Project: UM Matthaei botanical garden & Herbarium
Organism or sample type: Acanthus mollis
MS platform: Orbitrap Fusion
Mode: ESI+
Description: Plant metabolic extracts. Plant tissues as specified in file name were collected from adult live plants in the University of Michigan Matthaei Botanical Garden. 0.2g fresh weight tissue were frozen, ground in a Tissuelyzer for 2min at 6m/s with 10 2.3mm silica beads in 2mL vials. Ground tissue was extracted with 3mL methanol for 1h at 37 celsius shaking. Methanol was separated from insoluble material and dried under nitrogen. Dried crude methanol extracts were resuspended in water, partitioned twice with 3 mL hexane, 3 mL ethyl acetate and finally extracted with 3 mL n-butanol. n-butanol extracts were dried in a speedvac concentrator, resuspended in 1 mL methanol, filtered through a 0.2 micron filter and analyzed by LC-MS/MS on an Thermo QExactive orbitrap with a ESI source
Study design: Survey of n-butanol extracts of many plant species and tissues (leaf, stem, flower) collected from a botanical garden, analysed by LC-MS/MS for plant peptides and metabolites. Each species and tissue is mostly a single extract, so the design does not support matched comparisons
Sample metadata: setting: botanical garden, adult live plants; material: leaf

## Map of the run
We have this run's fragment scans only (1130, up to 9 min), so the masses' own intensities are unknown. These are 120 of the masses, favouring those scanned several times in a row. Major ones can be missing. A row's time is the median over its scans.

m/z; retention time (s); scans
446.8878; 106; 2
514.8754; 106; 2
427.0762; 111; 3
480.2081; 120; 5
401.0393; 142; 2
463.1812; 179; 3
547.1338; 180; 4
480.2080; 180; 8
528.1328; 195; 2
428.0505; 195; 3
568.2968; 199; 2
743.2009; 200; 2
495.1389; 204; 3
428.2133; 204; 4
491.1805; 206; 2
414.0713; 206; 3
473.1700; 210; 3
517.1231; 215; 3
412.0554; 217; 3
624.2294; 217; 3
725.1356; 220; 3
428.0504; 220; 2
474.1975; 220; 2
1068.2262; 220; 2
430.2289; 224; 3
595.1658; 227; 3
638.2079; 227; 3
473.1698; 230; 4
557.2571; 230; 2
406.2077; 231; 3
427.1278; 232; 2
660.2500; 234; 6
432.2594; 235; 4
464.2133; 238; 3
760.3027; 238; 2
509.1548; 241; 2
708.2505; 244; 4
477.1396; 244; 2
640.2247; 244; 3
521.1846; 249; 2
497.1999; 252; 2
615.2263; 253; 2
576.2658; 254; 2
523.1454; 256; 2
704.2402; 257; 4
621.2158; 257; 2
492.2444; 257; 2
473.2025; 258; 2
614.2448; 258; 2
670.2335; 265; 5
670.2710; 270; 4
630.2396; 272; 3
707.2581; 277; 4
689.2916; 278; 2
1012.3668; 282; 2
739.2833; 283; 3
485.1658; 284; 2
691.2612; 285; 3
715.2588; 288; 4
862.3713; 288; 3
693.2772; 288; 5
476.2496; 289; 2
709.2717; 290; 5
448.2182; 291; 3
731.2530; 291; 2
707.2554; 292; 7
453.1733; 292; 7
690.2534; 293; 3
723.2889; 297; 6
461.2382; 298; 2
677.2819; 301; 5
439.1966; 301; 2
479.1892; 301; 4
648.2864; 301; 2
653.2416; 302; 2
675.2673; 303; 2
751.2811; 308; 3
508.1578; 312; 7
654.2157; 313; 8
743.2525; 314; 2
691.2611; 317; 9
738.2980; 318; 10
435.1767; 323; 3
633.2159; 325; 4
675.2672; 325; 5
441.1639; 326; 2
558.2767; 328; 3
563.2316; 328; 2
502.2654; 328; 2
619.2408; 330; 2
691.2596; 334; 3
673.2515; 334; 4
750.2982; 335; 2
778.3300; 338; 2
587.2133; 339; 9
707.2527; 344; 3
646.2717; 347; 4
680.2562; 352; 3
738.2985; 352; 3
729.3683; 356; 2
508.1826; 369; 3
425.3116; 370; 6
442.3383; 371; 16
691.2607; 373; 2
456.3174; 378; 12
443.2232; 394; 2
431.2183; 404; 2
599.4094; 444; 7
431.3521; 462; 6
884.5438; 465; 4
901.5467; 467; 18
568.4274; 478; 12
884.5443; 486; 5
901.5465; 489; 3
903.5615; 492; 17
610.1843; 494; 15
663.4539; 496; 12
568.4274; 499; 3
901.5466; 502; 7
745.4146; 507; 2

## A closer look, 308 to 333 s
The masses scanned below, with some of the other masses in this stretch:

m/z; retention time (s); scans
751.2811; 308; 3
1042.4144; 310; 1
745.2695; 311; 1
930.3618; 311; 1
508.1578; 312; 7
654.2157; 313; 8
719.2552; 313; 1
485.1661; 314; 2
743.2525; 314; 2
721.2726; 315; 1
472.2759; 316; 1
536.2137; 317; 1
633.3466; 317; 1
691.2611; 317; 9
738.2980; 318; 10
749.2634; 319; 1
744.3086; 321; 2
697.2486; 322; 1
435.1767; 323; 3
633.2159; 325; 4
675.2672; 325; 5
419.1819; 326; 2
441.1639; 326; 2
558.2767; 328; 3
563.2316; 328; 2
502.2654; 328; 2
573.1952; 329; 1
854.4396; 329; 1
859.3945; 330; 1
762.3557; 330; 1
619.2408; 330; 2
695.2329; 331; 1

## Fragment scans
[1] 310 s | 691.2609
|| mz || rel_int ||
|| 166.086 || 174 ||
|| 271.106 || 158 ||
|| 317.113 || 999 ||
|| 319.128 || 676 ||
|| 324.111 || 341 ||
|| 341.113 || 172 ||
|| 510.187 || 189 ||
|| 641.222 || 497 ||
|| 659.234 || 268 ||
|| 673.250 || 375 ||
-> C35H39N4O11+; most likely C35H38N4O11 as [M+H]+. No structure assigned.
Fragment ions: 673.250 C35H37N4O10+ (H2O lost) | 659.234 C34H35N4O10+ (CH4O lost) | 510.187 C26H28N3O8+ | 341.113 C18H17N2O5+ | 324.111 C18H16N2O4+• | 319.128 C16H19N2O5+ | 317.113 C16H17N2O5+ | 271.106 C12H17NO6+• | 166.086 C9H12NO2+

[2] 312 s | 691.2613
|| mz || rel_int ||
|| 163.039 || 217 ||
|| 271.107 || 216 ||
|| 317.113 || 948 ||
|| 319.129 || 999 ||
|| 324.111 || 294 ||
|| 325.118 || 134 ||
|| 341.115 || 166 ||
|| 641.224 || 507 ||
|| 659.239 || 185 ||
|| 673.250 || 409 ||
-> C35H39N4O11+; most likely C35H38N4O11 as [M+H]+. No structure assigned. Likely class: Tetrapyrroles and derivatives.
Fragment ions: 673.250 C35H37N4O10+ (H2O lost) | 641.224 C34H33N4O9+ | 341.115 C18H17N2O5+ | 325.118 C18H17N2O4+ | 324.111 C18H16N2O4+• | 319.129 C16H19N2O5+ | 317.113 C16H17N2O5+ | 271.107 C15H15N2O3+ | 163.039 C9H7O3+

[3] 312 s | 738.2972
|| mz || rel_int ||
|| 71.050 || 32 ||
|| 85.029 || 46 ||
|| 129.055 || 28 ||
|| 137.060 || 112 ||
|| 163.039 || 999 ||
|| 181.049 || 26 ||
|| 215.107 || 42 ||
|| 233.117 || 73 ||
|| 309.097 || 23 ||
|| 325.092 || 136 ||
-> C35H48NO16+; most likely C35H44O16 as [M+NH4]+. No structure assigned.
Fragment ions: 325.092 C15H17O8+ | 233.117 C14H17O3+ | 215.107 C14H15O2+ | 163.039 C9H7O3+ | 137.060 C8H9O2+ | 85.029 C4H5O2+

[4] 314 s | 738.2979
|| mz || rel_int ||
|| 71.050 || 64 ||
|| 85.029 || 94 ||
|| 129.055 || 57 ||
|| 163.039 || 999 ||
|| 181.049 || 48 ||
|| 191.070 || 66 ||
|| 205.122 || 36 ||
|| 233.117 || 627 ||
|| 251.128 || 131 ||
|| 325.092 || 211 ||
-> C35H48NO16+; most likely C35H44O16 as [M+NH4]+. No structure assigned.
Fragment ions: 325.092 C15H17O8+ | 251.128 C14H19O4+ | 233.117 C14H17O3+ | 191.070 C11H11O3+ | 181.049 C9H9O4+ | 163.039 C9H7O3+ | 129.055 C6H9O3+ | 85.029 C4H5O2+ | 71.050 C4H7O+

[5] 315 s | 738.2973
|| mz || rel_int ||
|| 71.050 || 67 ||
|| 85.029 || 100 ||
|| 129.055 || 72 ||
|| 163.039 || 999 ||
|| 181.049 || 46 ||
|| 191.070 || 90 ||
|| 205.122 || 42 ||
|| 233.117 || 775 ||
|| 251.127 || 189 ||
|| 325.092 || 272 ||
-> C35H48NO16+; most likely C35H44O16 as [M+NH4]+. No structure assigned.
Fragment ions: 325.092 C15H17O8+ | 251.127 C14H19O4+ | 233.117 C14H17O3+ | 205.122 C13H17O2+ | 191.070 C11H11O3+ | 181.049 C9H9O4+ | 163.039 C9H7O3+ | 129.055 C6H9O3+ | 85.029 C4H5O2+ | 71.050 C4H7O+

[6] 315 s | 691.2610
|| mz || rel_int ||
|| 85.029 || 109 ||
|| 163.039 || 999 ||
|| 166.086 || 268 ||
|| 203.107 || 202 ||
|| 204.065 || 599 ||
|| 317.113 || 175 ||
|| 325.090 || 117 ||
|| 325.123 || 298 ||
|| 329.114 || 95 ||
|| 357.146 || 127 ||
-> C35H39N4O11+; most likely C35H38N4O11 as [M+H]+. No structure assigned. A better scan would help confirm this.
Fragment ions: 357.146 C19H21N2O5+ | 329.114 C17H17N2O5+ | 325.123 C23H17O2+ | 317.113 C16H17N2O5+ | 204.065 C11H10NO3+ | 203.107 C13H15O2+ | 166.086 C9H12NO2+ | 163.039 C9H7O3+ | 85.029 C4H5O2+

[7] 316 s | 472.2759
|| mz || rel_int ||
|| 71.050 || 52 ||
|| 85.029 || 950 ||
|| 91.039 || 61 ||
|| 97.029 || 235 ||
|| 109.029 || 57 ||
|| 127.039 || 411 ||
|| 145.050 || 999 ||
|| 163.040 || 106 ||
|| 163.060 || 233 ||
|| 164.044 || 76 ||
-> C20H42NO11+; most likely C20H38O11 as [M+NH4]+. No structure assigned. Likely class: Fatty Acyls.
Fragment ions: 163.060 C6H11O5+ | 163.040 C9H7O3+ | 145.050 C6H9O4+ | 127.039 C6H7O3+ | 109.029 C6H5O2+ | 97.029 C5H5O2+ | 91.039 C3H7O3+ | 85.029 C4H5O2+ | 71.050 C4H7O+
Ranked candidates for C20H38O11 [M+NH4]+: CCCCCCCCOC1OC(CO)C(OC2OC(CO)C(O)C(O)C2O)C(O)C1O: 18% | other: 82%

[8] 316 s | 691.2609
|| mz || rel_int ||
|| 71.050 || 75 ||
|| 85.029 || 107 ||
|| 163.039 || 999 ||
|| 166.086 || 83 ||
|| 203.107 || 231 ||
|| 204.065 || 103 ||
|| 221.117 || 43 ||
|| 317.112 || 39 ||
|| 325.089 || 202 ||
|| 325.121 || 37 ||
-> Ion formula probably C34H43O15+.
Fragment ions: 221.117 C13H17O3+ | 203.107 C13H15O2+ | 163.039 C9H7O3+ | 85.029 C4H5O2+ | 71.050 C4H7O+

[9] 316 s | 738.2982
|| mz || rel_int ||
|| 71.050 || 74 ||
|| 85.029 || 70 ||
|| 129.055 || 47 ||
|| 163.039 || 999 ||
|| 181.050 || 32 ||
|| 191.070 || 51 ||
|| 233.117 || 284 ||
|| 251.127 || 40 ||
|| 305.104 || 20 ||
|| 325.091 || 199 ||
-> C35H48NO16+; most likely C35H44O16 as [M+NH4]+. No structure assigned.
Fragment ions: 325.091 C15H17O8+ | 233.117 C14H17O3+ | 191.070 C11H11O3+ | 163.039 C9H7O3+ | 129.055 C6H9O3+ | 85.029 C4H5O2+ | 71.050 C4H7O+

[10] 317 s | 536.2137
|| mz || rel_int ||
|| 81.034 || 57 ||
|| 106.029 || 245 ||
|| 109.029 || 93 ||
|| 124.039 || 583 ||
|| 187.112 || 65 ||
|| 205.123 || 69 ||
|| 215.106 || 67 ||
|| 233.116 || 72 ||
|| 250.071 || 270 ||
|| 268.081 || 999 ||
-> Ion formula probably C26H34NO11+.
Fragment ions: 268.081 C12H14NO6+ | 250.071 C12H12NO5+ | 205.123 C13H17O2+ | 187.112 C13H15O+ | 124.039 C6H6NO2+ | 109.029 C6H5O2+ | 106.029 C6H4NO+ | 81.034 C5H5O+

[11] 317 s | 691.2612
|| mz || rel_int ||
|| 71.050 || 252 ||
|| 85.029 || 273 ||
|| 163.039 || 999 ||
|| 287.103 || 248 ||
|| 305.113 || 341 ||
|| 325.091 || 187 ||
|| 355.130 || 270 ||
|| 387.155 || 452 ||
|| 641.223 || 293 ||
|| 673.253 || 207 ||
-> Ion formula probably C34H43O15+. A better scan would help confirm this.
Fragment ions: 641.223 C33H37O13+ | 163.039 C9H7O3+ | 85.029 C4H5O2+ | 71.050 C4H7O+

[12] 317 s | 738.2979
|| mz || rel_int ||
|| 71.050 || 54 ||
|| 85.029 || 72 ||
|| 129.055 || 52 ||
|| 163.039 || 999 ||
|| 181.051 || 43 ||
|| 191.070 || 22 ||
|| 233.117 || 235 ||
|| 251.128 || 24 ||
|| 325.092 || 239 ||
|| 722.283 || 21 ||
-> C35H48NO16+; most likely C35H44O16 as [M+NH4]+. No structure assigned.
Fragment ions: 325.092 C15H17O8+ | 233.117 C14H17O3+ | 163.039 C9H7O3+ | 129.055 C6H9O3+ | 85.029 C4H5O2+ | 71.050 C4H7O+

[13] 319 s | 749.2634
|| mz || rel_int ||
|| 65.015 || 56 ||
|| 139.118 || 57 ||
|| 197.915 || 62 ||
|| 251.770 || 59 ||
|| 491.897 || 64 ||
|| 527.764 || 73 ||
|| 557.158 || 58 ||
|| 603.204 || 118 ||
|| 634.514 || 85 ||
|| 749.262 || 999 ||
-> Ion formula probably C34H46NaO17+.

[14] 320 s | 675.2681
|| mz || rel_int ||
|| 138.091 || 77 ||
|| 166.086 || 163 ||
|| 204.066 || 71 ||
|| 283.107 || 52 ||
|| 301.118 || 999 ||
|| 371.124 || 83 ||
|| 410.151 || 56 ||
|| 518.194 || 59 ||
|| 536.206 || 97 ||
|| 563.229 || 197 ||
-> C35H39N4O10+; most likely C35H38N4O10 as [M+H]+. No structure assigned. Likely class: Tetrapyrroles and derivatives. A better scan would help confirm this.
Fragment ions: 518.194 C28H28N3O7+ | 410.151 C25H20N3O3+ | 371.124 C19H19N2O6+ | 301.118 C16H17N2O4+ | 204.066 C11H10NO3+ | 166.086 C9H12NO2+ | 138.091 C8H12NO+
Ranked candidates for C35H38N4O10 [M+H]+: C=CC1=C(C(=O)O)C(Cc2[nH]c(C3c4[nH]c(Cc5[nH]c(C=O)c(C)c5CCO)c(C)c4C(=O)C3C(=O)OC)c(CCC(=O)O)c2C)NC1=O (in silico): 6% | COC(=O)C1C(=O)c2c([nH]c(Cc3[nH]c(C=O)c(C)c3CCO)c2C)C1c1[nH]c(C=C2NC(=O)C(C(=O)CO)=C2C)c(C)c1CCC(=O)O (in silico): 5% | other: 89%

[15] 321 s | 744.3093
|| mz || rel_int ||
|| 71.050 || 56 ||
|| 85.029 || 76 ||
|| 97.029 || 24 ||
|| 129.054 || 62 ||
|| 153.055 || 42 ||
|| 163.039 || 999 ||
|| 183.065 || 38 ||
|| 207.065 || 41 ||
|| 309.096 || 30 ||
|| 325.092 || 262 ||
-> C34H50NO17+; most likely C34H46O17 as [M+NH4]+. No structure assigned.
Fragment ions: 325.092 C15H17O8+ | 207.065 C11H11O4+ | 163.039 C9H7O3+ | 153.055 C8H9O3+ | 129.054 C6H9O3+ | 85.029 C4H5O2+ | 71.050 C4H7O+

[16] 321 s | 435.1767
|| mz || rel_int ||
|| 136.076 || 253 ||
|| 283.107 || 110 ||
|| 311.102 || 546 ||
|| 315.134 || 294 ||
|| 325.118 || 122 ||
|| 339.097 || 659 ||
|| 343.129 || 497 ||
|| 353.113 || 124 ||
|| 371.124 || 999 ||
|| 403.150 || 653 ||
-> C21H27N2O8+; most likely C21H26N2O8 as [M+H]+. No structure assigned.
Fragment ions: 403.150 C20H23N2O7+ (CH4O lost) | 371.124 C19H19N2O6+ | 353.113 C19H17N2O5+ | 343.129 C18H19N2O5+ (C3H8O3 lost) | 339.097 C18H15N2O5+ | 325.118 C18H17N2O4+ | 315.134 C17H19N2O4+ | 136.076 C8H10NO+

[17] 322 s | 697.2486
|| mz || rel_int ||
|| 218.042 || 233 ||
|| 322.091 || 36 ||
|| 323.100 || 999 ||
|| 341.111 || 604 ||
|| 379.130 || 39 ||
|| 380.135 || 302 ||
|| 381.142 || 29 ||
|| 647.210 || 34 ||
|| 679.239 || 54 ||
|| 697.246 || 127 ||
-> Comes out with scan 14, and together they fit one molecule, C35H38N4O10, as [M+H]+ there and [M+Na]+ here. Without that clue: Ion formula probably C34H42NaO14+. Another ion of the same compound would help confirm this.

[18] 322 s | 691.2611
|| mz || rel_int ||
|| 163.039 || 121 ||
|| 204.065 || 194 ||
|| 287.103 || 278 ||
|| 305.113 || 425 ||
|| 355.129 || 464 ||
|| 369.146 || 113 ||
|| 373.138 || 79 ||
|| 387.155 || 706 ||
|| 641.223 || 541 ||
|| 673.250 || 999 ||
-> Ion formula probably C34H43O15+. A better scan would help confirm this. Much of the strong signal is not assigned to this ion.

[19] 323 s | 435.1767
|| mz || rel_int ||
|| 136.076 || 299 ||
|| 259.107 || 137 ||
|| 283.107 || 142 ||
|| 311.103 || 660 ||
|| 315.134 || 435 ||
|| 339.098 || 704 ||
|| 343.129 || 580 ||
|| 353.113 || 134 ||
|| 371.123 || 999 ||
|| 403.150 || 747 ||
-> C21H27N2O8+; most likely C21H26N2O8 as [M+H]+. No structure assigned.
Fragment ions: 403.150 C20H23N2O7+ (CH4O lost) | 371.123 C19H19N2O6+ | 353.113 C19H17N2O5+ | 343.129 C18H19N2O5+ (C3H8O3 lost) | 339.098 C18H15N2O5+ | 315.134 C17H19N2O4+ | 259.107 C14H15N2O3+ | 136.076 C8H10NO+

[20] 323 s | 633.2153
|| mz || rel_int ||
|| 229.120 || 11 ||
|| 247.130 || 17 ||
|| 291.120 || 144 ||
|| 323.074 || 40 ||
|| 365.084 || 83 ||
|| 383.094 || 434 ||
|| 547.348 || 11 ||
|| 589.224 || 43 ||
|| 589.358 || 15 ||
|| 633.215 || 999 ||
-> C29H38NaO14+; most likely C29H38O14 as [M+Na]+. No structure assigned.
Fragment ions: 633.215 C29H38NaO14+ (precursor) | 383.094 C15H20NaO10+ | 365.084 C15H18NaO9+ | 323.074 C13H16NaO8+ | 291.120 C14H20NaO5+

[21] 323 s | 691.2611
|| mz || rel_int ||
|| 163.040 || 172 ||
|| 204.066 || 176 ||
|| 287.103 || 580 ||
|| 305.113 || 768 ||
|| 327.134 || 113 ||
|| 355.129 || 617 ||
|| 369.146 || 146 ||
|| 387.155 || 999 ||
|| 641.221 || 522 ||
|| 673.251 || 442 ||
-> Ion formula probably C34H43O15+. A better scan would help confirm this. Much of the strong signal is not assigned to this ion.

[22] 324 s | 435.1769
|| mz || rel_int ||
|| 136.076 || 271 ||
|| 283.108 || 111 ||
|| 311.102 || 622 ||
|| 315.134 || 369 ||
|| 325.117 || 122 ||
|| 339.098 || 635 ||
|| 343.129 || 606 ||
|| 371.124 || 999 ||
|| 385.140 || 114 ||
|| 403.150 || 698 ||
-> C21H27N2O8+; most likely C21H26N2O8 as [M+H]+. No structure assigned.
Fragment ions: 403.150 C20H23N2O7+ (CH4O lost) | 385.140 C20H21N2O6+ | 371.124 C19H19N2O6+ | 343.129 C18H19N2O5+ (C3H8O3 lost) | 339.098 C18H15N2O5+ | 315.134 C17H19N2O4+ | 283.108 C16H15N2O3+ | 136.076 C8H10NO+

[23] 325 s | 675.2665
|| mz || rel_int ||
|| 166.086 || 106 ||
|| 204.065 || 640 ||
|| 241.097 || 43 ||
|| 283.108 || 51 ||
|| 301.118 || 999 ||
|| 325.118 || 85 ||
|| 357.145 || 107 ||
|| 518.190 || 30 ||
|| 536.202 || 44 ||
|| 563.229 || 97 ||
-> C35H39N4O10+; most likely C35H38N4O10 as [M+H]+. No structure assigned. A better scan would help confirm this.
Fragment ions: 536.202 C28H30N3O8+ | 357.145 C19H21N2O5+ | 325.118 C18H17N2O4+ | 301.118 C16H17N2O4+ | 283.108 C16H15N2O3+ | 241.097 C14H13N2O2+ | 204.065 C11H10NO3+ | 166.086 C9H12NO2+
Ranked candidates for C35H38N4O10 [M+H]+: C=CC1=C(C(=O)O)C(Cc2[nH]c(C3c4[nH]c(Cc5[nH]c(C=O)c(C)c5CCO)c(C)c4C(=O)C3C(=O)OC)c(CCC(=O)O)c2C)NC1=O (in silico): 6% | COC(=O)C1C(=O)c2c([nH]c(Cc3[nH]c(C=O)c(C)c3CCO)c2C)C1c1[nH]c(C=C2NC(=O)C(C(=O)CO)=C2C)c(C)c1CCC(=O)O (in silico): 5% | other: 89%

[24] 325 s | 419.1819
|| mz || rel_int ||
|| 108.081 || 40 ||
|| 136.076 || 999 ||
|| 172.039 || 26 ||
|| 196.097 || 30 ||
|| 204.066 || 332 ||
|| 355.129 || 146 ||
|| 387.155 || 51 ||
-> Ion formula probably C21H27N2O7+. Another ion of the same compound would help confirm this.
Fragment ions: 387.155 C20H23N2O6+ (CH4O lost) | 355.129 C19H19N2O5+ | 204.066 C11H10NO3+ | 136.076 C8H10NO+

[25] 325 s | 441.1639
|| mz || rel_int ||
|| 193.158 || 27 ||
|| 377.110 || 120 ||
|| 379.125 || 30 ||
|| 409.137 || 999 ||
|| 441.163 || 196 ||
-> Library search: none. Formula candidates: C27H25N2O2S+, score 0.37. Losses from the precursor: CH4O to 409.137.

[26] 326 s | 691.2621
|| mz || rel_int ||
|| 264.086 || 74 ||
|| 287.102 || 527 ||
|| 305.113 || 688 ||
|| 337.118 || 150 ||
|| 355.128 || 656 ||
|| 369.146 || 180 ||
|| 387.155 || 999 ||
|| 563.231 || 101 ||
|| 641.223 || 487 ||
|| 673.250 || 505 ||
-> Ion formula probably C34H43O15+. A better scan would help confirm this. Much of the strong signal is not assigned to this ion.

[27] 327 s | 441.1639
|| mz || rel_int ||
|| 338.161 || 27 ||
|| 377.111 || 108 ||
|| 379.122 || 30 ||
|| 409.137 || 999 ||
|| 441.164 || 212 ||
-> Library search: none. Formula candidates: C21H26N2NaO7+, score 0.18. Losses from the precursor: CH4O to 409.137.

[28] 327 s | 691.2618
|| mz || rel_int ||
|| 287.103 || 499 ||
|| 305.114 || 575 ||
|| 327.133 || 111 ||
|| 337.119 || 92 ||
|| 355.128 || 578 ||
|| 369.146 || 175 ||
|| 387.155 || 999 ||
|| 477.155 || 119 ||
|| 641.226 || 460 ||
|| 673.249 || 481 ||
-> Ion formula probably C34H43O15+. A better scan would help confirm this. Much of the strong signal is not assigned to this ion.

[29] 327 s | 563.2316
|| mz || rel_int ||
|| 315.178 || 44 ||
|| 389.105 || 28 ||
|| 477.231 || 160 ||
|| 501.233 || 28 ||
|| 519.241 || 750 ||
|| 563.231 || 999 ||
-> C23H40NaO14+; most likely C23H40O14 as [M+Na]+. No structure assigned. Another ion of the same compound would help confirm this.
Fragment ions: 563.231 C23H40NaO14+ (precursor) | 519.241 C22H40NaO12+ (CO2 lost) | 477.231 C20H38NaO11+ (C3H2O3 lost) | 315.178 C14H28NaO6+

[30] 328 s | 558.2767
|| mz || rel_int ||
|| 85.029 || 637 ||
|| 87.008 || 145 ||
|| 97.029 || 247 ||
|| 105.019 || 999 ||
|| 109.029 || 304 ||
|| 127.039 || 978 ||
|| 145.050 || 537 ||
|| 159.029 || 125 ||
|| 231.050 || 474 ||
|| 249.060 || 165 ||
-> Elutes with scan 29, and the two masses fit one molecule, C23H40O14, as [M+Na]+ there and [M+NH4]+ here. That would make the ion C23H44NO14+.
Fragment ions: 231.050 C9H11O7+ | 159.029 C6H7O5+ | 145.050 C6H9O4+ | 127.039 C6H7O3+ | 109.029 C6H5O2+ | 105.019 C3H5O4+ | 97.029 C5H5O2+ | 87.008 C3H3O3+ | 85.029 C4H5O2+

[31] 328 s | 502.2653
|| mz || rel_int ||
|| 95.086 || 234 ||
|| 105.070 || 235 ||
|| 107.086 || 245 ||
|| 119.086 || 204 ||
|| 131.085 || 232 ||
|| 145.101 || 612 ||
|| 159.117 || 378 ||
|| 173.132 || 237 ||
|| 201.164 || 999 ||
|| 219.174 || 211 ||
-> C24H40NO10+; most likely C24H36O10 as [M+NH4]+. No structure assigned. Likely class: Prenol lipids.
Fragment ions: 219.174 C15H23O+ | 201.164 C15H21+ | 173.132 C13H17+ | 159.117 C12H15+ | 145.101 C11H13+ | 131.085 C10H11+ | 119.086 C9H11+ | 107.086 C8H11+ | 105.070 C8H9+ | 95.086 C7H11+

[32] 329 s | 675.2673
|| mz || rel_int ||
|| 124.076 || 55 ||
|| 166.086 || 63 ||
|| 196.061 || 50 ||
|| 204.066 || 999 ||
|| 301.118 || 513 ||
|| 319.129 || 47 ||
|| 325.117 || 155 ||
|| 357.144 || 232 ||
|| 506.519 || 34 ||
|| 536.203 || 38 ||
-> C35H39N4O10+; most likely C35H38N4O10 as [M+H]+. No structure assigned. A better scan would help confirm this.
Fragment ions: 357.144 C19H21N2O5+ | 325.117 C15H19NO7+• | 319.129 C16H19N2O5+ | 301.118 C16H17N2O4+ | 204.066 C11H10NO3+ | 196.061 C9H10NO4+ | 166.086 C9H12NO2+ | 124.076 C7H10NO+
Ranked candidates for C35H38N4O10 [M+H]+: C=CC1=C(C(=O)O)C(Cc2[nH]c(C3c4[nH]c(Cc5[nH]c(C=O)c(C)c5CCO)c(C)c4C(=O)C3C(=O)OC)c(CCC(=O)O)c2C)NC1=O (in silico): 6% | COC(=O)C1C(=O)c2c([nH]c(Cc3[nH]c(C=O)c(C)c3CCO)c2C)C1c1[nH]c(C=C2NC(=O)C(C(=O)CO)=C2C)c(C)c1CCC(=O)O (in silico): 5% | other: 89%

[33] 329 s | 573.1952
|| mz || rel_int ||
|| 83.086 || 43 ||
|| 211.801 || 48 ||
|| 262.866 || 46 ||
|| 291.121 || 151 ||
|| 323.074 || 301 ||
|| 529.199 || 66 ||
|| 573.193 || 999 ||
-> Ion formula probably C27H34NaO12+.
Fragment ions: 573.193 C27H34NaO12+ (precursor) | 323.074 C13H16NaO8+ | 291.121 C14H20NaO5+ | 83.086 C6H11+

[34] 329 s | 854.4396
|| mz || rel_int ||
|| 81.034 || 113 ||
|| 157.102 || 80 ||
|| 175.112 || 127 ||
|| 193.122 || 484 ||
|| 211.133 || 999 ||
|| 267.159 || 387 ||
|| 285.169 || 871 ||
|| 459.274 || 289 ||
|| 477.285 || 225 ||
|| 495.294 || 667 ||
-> Ion formula probably C39H68NO19+.
Fragment ions: 477.285 C27H41O7+ | 459.274 C27H39O6+ | 267.159 C15H23O4+ | 211.133 C12H19O3+ | 193.122 C12H17O2+ | 175.112 C12H15O+ | 157.102 C12H13+ | 81.034 C5H5O+

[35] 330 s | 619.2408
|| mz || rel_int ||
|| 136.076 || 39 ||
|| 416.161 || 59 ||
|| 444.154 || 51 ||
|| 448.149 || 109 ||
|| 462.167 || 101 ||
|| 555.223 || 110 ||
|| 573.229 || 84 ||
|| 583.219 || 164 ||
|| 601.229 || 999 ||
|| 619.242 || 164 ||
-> Ion formula probably C31H39O13+. A better scan would help confirm this.
Fragment ions: 619.242 C31H39O13+ (precursor) | 601.229 C31H37O12+ (H2O lost) | 583.219 C31H35O11+ (2 H2O lost) | 555.223 C30H35O10+ (CH2O2 + H2O lost)

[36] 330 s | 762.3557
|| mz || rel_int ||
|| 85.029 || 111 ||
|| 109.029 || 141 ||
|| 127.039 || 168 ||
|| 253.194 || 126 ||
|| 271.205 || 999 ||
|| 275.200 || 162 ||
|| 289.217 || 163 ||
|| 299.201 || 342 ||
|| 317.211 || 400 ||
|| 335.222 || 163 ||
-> C35H56NO17+; most likely C35H52O17 as [M+NH4]+. No structure assigned. Likely class: Prenol lipids.
Fragment ions: 335.222 C20H31O4+ | 317.211 C20H29O3+ | 299.201 C20H27O2+ | 289.217 C19H29O2+ | 275.200 C18H27O2+ | 271.205 C19H27O+ | 127.039 C6H7O3+ | 109.029 C6H5O2+ | 85.029 C4H5O2+

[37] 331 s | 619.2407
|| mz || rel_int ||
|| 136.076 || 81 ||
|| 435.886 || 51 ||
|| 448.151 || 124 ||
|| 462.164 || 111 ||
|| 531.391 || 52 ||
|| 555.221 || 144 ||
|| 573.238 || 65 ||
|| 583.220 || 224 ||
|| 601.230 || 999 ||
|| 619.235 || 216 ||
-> Ion formula probably C31H39O13+. A better scan would help confirm this.
Fragment ions: 619.235 C31H39O13+ (precursor) | 601.230 C31H37O12+ (H2O lost) | 583.220 C31H35O11+ (2 H2O lost)

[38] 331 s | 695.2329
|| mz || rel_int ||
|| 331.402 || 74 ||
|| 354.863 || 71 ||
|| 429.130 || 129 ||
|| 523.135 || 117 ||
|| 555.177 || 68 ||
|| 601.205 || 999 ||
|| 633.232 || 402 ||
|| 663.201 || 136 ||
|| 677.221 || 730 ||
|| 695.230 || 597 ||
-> C35H36N4NaO10+; most likely C35H36N4O10 as [M+Na]+. No structure assigned. Another ion of the same compound would help confirm this.
Fragment ions: 695.230 C35H36N4NaO10+ (precursor) | 633.232 C34H34N4NaO7+ (CH2O3 lost)

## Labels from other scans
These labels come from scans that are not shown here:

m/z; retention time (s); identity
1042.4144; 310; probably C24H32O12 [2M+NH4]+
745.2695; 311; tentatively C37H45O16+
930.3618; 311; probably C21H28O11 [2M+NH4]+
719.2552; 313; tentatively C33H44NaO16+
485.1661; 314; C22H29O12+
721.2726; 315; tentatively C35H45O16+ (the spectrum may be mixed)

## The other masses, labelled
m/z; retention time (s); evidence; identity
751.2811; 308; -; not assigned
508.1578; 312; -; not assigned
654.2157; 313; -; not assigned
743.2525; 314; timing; probably [M+Na]+ of the molecule that gives 738.2980 (C35H44O16)
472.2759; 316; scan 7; probably C20H38O11 [M+NH4]+
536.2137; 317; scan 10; tentatively C26H34NO11+
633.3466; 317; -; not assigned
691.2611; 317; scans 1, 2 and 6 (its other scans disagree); probably C35H38N4O11 [M+H]+
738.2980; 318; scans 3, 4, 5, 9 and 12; probably C35H44O16 [M+NH4]+
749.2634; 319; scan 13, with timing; probably [M+Na]+ of the molecule that gives 744.3086 (C34H46O17)
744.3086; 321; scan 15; probably C34H46O17 [M+NH4]+
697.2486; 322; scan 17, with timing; tentatively C34H42NaO14+, though it may just be [M+Na]+ of the molecule that gives 675.2672 (C35H38N4O10)
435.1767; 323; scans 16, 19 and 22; probably C21H26N2O8 [M+H]+
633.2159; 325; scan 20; probably C29H38O14 [M+Na]+
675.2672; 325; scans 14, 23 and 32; probably C35H38N4O10 [M+H]+
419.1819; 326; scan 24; tentatively C21H27N2O7+
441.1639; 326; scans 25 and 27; not assigned
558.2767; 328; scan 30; probably C23H40O14 [M+NH4]+
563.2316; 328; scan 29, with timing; probably [M+Na]+ of the molecule that gives 558.2767 (C23H40O14)
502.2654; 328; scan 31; probably C24H36O10 [M+NH4]+
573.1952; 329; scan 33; tentatively C27H34NaO12+
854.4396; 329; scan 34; tentatively C39H68NO19+
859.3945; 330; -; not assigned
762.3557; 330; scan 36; probably C35H52O17 [M+NH4]+
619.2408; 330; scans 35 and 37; tentatively C31H39O13+
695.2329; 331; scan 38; probably C35H36N4O10 [M+Na]+

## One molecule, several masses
- At 318 s, 2 masses probably come from one molecule, C35H44O16: 738.2980 [M+NH4]+ and 743.2525 [M+Na]+.
- At 321 s, 2 masses probably come from one molecule, C34H46O17: 744.3086 [M+NH4]+ and 749.2634 [M+Na]+.
- At 328 s, 2 masses probably come from one molecule, C23H40O14: 558.2767 [M+NH4]+ and 563.2316 [M+Na]+.